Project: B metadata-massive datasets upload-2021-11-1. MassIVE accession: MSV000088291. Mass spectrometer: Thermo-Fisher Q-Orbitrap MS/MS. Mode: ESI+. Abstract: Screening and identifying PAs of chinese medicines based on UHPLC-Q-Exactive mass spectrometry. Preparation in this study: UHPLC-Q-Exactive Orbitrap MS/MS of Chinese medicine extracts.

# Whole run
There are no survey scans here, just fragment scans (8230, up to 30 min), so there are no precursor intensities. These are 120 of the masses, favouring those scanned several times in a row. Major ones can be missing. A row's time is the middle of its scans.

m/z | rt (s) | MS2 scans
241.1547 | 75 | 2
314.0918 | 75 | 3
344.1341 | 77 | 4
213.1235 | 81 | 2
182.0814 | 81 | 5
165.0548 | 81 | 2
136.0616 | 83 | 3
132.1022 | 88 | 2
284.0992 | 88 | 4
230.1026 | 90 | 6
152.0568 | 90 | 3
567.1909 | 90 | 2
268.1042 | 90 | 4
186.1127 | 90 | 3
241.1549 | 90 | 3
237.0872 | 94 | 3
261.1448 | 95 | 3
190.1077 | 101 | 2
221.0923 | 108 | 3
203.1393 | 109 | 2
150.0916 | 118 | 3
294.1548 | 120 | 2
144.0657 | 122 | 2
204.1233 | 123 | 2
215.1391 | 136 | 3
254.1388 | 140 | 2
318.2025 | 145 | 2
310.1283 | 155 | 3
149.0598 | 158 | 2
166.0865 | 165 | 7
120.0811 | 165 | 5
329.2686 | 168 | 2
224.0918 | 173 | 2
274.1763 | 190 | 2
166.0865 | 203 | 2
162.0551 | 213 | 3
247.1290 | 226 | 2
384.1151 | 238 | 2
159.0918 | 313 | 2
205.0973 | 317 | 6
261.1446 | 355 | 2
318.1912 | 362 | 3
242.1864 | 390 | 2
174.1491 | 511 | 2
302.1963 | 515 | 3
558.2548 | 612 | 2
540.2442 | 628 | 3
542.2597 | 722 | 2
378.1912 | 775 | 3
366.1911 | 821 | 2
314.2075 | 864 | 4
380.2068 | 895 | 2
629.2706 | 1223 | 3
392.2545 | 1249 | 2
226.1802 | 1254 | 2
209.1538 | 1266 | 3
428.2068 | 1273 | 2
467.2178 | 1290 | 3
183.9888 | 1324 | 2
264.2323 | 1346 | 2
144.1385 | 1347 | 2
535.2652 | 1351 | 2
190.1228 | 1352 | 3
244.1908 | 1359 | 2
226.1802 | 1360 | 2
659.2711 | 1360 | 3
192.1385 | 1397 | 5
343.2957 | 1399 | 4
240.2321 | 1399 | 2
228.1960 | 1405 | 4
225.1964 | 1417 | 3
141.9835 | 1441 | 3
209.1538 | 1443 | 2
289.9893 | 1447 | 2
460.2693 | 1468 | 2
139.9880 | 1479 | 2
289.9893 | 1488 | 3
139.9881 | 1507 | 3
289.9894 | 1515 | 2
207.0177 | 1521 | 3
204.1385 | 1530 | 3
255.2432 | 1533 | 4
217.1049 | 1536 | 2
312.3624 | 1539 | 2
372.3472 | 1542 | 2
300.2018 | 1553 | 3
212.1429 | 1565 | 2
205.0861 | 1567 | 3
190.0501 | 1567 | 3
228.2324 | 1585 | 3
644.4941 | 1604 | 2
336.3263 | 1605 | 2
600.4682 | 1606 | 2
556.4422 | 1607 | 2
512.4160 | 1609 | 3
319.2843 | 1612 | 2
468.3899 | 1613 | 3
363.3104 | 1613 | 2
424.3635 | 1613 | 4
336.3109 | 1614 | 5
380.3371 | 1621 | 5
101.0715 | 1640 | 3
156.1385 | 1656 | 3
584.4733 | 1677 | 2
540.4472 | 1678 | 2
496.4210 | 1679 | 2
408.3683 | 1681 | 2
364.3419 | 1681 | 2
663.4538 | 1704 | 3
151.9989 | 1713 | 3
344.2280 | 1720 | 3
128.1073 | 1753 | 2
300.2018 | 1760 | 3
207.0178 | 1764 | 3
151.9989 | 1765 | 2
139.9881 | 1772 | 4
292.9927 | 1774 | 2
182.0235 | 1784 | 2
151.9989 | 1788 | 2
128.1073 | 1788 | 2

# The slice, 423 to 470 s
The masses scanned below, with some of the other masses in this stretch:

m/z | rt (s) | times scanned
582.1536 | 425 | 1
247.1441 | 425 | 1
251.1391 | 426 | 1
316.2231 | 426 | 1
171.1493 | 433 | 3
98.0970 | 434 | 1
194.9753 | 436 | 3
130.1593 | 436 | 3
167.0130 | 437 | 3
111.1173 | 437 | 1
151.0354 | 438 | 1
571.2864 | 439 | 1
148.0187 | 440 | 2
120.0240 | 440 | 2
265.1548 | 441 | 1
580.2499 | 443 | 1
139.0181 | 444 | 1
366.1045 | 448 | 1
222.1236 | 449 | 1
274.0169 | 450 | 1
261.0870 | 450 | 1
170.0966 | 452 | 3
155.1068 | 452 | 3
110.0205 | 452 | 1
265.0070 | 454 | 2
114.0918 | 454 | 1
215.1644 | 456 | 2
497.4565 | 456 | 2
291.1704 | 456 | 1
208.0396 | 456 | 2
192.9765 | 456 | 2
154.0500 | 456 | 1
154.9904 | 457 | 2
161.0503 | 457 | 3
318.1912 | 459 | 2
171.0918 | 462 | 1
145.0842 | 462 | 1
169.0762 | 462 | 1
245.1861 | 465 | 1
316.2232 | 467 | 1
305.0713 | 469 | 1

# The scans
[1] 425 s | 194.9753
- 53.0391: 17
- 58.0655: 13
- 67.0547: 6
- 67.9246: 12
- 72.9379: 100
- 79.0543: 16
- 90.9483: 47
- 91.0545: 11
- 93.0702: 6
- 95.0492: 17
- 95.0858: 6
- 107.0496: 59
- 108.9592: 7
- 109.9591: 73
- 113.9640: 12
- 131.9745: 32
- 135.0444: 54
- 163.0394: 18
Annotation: No confident formula. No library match.

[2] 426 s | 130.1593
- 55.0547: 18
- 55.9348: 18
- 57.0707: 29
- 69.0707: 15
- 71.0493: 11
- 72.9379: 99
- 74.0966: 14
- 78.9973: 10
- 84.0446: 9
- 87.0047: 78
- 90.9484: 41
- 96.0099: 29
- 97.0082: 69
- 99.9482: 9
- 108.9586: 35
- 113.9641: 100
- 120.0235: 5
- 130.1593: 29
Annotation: Losses from the precursor: C4H8 to 74.0966. Best ion formula, uncertain: C8H20N+. The call may need more than this one scan. Some main peaks are unassigned, so the spectrum may be mixed.

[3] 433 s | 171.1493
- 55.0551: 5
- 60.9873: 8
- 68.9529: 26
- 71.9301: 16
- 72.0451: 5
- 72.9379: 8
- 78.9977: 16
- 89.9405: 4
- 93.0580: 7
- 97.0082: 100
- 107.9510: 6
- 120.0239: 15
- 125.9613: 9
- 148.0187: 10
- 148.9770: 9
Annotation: Best ion formula, uncertain: C9H19N2O+. The call may need more than this one scan. Some main peaks are unassigned, so the spectrum may be mixed.

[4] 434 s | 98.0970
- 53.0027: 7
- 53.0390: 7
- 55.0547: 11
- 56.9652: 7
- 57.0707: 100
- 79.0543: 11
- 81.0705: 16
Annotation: Ion formula C6H12N+; adduct and structure open.

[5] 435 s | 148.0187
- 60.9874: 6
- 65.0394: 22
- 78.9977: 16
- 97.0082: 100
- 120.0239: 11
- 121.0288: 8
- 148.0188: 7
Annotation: Best ion formula, uncertain: C11H2N+. Possibly formed in the source.

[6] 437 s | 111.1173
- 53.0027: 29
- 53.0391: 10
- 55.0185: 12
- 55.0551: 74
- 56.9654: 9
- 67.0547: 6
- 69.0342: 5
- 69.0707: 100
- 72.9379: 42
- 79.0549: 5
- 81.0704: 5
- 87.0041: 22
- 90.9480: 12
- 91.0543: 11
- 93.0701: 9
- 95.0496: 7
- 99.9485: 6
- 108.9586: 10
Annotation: Ion formula C8H15+; adduct and structure open.
Chance of each structure for C8H16O [M+H-H2O]+:
Octanal, CCCCCCCC=O: 0.14
2-Octanone, CCCCCCC(C)=O: 0.05
1-Octen-3-ol, C=CC(O)CCCCC: 0.04
not listed: 0.77

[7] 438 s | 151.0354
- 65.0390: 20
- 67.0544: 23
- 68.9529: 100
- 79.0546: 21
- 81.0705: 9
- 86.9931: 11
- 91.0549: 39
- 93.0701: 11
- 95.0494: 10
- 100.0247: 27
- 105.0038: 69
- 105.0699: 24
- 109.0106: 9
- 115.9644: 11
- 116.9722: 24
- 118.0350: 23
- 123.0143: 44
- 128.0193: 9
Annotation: Fragments with one fitting formula: 95.0494 C6H7O+, 79.0546 C6H7+, 67.0544 C5H7+, 65.0390 C5H5+. No confident formula. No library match.

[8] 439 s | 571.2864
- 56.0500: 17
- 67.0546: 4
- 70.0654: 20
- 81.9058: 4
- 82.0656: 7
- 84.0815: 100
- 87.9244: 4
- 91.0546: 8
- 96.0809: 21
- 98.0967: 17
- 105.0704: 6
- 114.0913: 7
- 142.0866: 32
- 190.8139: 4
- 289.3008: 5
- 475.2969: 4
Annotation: Fragments with one fitting formula: 142.0866 C7H12NO2+, 98.0967 C6H12N+, 96.0809 C6H10N+, 70.0654 C4H8N+, 56.0500 C3H6N+. Often a marker: 70.0654 (proline immonium); isomers are possible. No confident formula. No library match.

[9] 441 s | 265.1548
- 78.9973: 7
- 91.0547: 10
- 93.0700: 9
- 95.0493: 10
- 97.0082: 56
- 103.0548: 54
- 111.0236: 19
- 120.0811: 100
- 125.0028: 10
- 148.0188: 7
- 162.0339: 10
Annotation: [M+H]+ of C14H20N2O3; a weak lead is Phenylalanylvaline, CC(C)C(NC(=O)C(N)Cc1ccccc1)C(=O)O or something close to it.
Chance of each structure for C14H20N2O3 [M+H]+:
Phenylalanylvaline, CC(C)C(NC(=O)C(N)Cc1ccccc1)C(=O)O: 0.37
not listed: 0.63

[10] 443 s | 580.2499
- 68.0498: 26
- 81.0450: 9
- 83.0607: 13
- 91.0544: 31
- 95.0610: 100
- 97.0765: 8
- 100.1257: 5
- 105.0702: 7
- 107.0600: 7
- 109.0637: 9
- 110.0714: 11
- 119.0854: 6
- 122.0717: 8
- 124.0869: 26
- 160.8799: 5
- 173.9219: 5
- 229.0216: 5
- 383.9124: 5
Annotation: Fragments with one fitting formula: 124.0869 C6H10N3+, 95.0610 C5H7N2+, 91.0544 C7H7+, 83.0607 C4H7N2+, 68.0498 C4H6N+. Often a marker: 91.0544 (benzyl or tropylium); isomers are possible. Candidate ion formulas, none certain: C27H38N3O11+, score 0.21. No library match.

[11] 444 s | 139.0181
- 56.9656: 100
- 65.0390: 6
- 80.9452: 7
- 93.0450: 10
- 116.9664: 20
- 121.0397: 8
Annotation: Fragments with one fitting formula: 65.0390 C5H5+. No confident formula. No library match.

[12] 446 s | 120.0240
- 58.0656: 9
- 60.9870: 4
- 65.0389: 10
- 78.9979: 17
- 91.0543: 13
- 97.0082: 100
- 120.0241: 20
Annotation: No confident formula. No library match.

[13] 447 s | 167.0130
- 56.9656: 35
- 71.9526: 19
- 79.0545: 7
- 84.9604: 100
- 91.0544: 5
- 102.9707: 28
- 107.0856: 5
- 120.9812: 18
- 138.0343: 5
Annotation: Likely calcium adduct ion: CaC5H7N2O2+.

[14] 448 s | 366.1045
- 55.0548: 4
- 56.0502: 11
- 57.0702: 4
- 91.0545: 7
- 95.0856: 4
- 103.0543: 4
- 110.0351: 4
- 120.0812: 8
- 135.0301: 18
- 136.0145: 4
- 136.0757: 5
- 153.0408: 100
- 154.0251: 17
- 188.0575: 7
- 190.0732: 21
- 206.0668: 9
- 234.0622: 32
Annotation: Losses from the precursor: C5H8O4 to 234.0622, C6H8O6 to 190.0732. Fragments with one fitting formula: 135.0301 C5H3N4O+, 120.0812 C8H10N+, 91.0545 C7H7+. Candidate ion formulas, none certain: C14H16N5O7+, score 0.53. Top candidate: [M+H]+ of C14H15N5O7. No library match.

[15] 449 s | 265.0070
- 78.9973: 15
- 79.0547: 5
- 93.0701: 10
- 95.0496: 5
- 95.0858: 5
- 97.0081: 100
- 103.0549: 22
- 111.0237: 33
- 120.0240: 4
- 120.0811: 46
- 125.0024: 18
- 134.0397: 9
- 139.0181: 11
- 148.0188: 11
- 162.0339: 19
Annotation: No confident formula. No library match.

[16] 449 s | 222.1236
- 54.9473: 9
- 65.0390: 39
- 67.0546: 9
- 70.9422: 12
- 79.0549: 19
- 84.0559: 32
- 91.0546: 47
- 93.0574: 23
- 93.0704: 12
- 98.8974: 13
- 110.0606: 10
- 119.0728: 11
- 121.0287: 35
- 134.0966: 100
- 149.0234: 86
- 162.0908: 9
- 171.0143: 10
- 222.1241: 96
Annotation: Peaks explained: 134.0966 C9H12N+, 91.0546 C7H7+, 65.0390 C5H5+. Best ion formula, uncertain: C11H16N3O2+.

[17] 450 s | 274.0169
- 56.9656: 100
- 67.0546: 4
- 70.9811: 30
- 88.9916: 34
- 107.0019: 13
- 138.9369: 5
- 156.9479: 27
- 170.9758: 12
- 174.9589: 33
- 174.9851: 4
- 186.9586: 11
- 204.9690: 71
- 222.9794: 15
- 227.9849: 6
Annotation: Reads as inorganic or metal-containing ion.

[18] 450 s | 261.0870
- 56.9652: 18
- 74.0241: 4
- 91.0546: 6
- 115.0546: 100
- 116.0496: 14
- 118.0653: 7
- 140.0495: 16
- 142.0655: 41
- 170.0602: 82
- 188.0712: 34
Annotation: [M+H]+ of C13H12N2O4; best candidate, uncertain: O=C(O)C1Cc2c([nH]c3ccccc23)C(C(=O)O)N1. This scan alone may not settle the call.
Chance of each structure for C13H12N2O4 [M+H]+:
O=C(O)C1Cc2c([nH]c3ccccc23)C(C(=O)O)N1: 0.54
not listed: 0.46

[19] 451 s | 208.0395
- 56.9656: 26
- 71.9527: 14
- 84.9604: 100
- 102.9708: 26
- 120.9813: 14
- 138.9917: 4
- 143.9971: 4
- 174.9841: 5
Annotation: Reads as inorganic or metal-containing ion.

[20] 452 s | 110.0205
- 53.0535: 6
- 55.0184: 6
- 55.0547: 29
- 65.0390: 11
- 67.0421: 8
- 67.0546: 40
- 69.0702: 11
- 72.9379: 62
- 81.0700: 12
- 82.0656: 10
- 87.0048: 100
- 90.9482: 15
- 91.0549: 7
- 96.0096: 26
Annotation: Fragments with one fitting formula: 65.0390 C5H5+, 55.0184 C3H3O+. No confident formula. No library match.

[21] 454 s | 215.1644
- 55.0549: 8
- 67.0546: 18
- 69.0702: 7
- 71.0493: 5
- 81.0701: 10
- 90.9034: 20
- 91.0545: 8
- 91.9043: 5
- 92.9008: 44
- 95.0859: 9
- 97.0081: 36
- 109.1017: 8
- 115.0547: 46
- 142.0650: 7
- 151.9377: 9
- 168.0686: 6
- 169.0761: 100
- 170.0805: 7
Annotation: Ion formula C12H23O3+; adduct and structure open. This scan alone may not settle the call. Some main peaks are unassigned, so the spectrum may be mixed.

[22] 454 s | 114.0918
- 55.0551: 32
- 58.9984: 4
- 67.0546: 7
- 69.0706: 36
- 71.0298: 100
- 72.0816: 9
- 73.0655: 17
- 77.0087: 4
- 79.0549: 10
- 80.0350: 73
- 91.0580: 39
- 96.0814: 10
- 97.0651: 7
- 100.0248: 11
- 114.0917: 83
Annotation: Losses from the precursor: H2O + NH3 to 79.0549, CH3NO to 69.0706. Ion formula C6H12NO+; adduct and structure open. Some main peaks are unassigned, so the spectrum may be mixed.

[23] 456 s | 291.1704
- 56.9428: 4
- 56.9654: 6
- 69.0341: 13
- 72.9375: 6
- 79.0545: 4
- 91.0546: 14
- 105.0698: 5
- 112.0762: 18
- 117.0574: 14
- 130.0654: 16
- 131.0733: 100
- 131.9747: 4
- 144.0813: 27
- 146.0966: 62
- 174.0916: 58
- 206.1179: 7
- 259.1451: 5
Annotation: Assigned ions: 174.0916 C11H12NO+, 146.0966 C10H12N+, 144.0813 C10H10N+. Ion C16H23N2O3+, likely [M+H]+ of C16H22N2O3; structure open.

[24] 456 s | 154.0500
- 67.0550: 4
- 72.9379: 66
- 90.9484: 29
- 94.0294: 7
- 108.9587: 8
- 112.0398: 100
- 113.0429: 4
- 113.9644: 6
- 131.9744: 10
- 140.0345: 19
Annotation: Losses from the precursor: C2H2O to 112.0398. Best ion formula, uncertain: C7H8NO3+. The call may need more than this one scan.
Chance of each structure for C7H7NO3 [M+H]+:
methyl 3-hydroxypyridine-2-carboxylate, COC(=O)c1ncccc1O: 0.07
methyl 5-hydroxypyridine-2-carboxylate, COC(=O)c1ccc(O)cn1: 0.05
not listed: 0.88

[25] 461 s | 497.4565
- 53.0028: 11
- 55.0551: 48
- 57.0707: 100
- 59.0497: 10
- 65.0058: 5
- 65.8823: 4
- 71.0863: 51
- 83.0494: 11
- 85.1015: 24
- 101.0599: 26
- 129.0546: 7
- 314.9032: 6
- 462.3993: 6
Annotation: Best ion formula, uncertain: C31H61O4+. Likely class: Fatty Acyls.

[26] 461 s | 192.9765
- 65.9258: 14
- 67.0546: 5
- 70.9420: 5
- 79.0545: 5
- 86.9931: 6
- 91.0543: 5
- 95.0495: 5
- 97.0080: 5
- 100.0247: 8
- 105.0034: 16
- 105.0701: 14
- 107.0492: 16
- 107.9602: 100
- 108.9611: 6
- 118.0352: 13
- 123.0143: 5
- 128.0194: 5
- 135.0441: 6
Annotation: No confident formula. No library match.

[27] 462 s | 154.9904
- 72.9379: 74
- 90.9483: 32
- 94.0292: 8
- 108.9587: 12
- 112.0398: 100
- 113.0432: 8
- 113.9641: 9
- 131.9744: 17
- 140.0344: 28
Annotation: Likely iron adduct ion: FeC4H7N2O+. This scan alone may not settle the call.

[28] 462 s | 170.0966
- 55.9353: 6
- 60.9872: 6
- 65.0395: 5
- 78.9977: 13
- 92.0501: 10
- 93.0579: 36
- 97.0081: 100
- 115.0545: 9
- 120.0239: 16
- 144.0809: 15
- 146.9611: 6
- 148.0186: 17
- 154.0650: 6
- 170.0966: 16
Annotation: Losses from the precursor: C6H6 to 92.0501. Ion formula C12H12N+; adduct and structure open.

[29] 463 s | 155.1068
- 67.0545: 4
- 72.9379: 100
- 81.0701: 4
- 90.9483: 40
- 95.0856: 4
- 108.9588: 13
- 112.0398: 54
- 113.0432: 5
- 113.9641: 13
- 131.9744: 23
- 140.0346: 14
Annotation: Ion C9H15O2+, likely [M+H]+ of C9H14O2; structure open. Some main peaks are unassigned, so the spectrum may be mixed.

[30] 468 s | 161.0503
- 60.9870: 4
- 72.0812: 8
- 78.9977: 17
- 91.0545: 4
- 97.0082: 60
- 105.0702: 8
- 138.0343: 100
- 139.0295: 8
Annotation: No confident formula. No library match.

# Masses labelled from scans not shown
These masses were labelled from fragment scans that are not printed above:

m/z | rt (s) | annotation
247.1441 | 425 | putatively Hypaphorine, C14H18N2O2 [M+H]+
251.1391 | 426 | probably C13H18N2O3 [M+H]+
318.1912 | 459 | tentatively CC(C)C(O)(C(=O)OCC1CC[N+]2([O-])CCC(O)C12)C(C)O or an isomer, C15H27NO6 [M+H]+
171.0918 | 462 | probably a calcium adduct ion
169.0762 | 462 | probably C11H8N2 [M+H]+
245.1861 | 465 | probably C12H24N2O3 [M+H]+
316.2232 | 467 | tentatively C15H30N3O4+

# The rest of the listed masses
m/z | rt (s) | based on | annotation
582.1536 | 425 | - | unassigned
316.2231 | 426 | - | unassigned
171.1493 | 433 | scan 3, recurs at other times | tentatively C9H19N2O+ (the spectrum may be mixed) (perhaps background, or a peak's tail)
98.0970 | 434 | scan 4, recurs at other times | C6H12N+ (perhaps background, or a peak's tail)
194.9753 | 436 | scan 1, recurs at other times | unassigned (perhaps background, or a peak's tail)
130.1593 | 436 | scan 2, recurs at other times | tentatively C8H20N+ (the spectrum may be mixed) (perhaps background, or a peak's tail)
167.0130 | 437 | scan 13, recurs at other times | probably a calcium adduct ion (perhaps background, or a peak's tail)
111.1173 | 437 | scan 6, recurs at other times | C8H15+ (perhaps background, or a peak's tail)
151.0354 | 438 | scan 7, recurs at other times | unassigned (perhaps background, or a peak's tail)
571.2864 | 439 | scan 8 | unassigned
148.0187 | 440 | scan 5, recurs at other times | tentatively C11H2N+ (perhaps background, or a peak's tail)
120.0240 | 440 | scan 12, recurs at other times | unassigned (perhaps background, or a peak's tail)
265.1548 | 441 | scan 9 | tentatively Phenylalanylvaline or an isomer, C14H20N2O3 [M+H]+
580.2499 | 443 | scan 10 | unassigned
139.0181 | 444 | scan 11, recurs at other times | unassigned (perhaps background, or a peak's tail)
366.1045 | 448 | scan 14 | unassigned
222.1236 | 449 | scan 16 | tentatively C11H16N3O2+
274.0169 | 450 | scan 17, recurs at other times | probably an inorganic or metal-containing ion (perhaps background, or a peak's tail)
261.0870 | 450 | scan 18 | tentatively O=C(O)C1Cc2c([nH]c3ccccc23)C(C(=O)O)N1, C13H12N2O4 [M+H]+
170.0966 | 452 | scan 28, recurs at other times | probably C12H12N+ (perhaps background, or a peak's tail)
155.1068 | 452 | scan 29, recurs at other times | probably C9H14O2 [M+H]+ (the spectrum may be mixed) (perhaps background, or a peak's tail)
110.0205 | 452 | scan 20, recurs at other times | unassigned (perhaps background, or a peak's tail)
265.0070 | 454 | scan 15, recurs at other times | unassigned (perhaps background, or a peak's tail)
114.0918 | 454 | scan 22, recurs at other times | probably C6H12NO+ (the spectrum may be mixed) (perhaps background, or a peak's tail)
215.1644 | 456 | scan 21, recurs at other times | probably C12H23O3+ (the spectrum may be mixed) (perhaps background, or a peak's tail)
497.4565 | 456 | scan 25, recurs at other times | tentatively C31H61O4+ (perhaps background, or a peak's tail)
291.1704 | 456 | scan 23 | probably C16H22N2O3 [M+H]+
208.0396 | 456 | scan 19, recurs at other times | probably an inorganic or metal-containing ion (perhaps background, or a peak's tail)
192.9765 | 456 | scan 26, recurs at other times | unassigned (perhaps background, or a peak's tail)
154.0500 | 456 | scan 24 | tentatively C7H8NO3+
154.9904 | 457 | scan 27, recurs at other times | probably an iron adduct ion (perhaps background, or a peak's tail)
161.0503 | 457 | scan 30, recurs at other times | unassigned (perhaps background, or a peak's tail)
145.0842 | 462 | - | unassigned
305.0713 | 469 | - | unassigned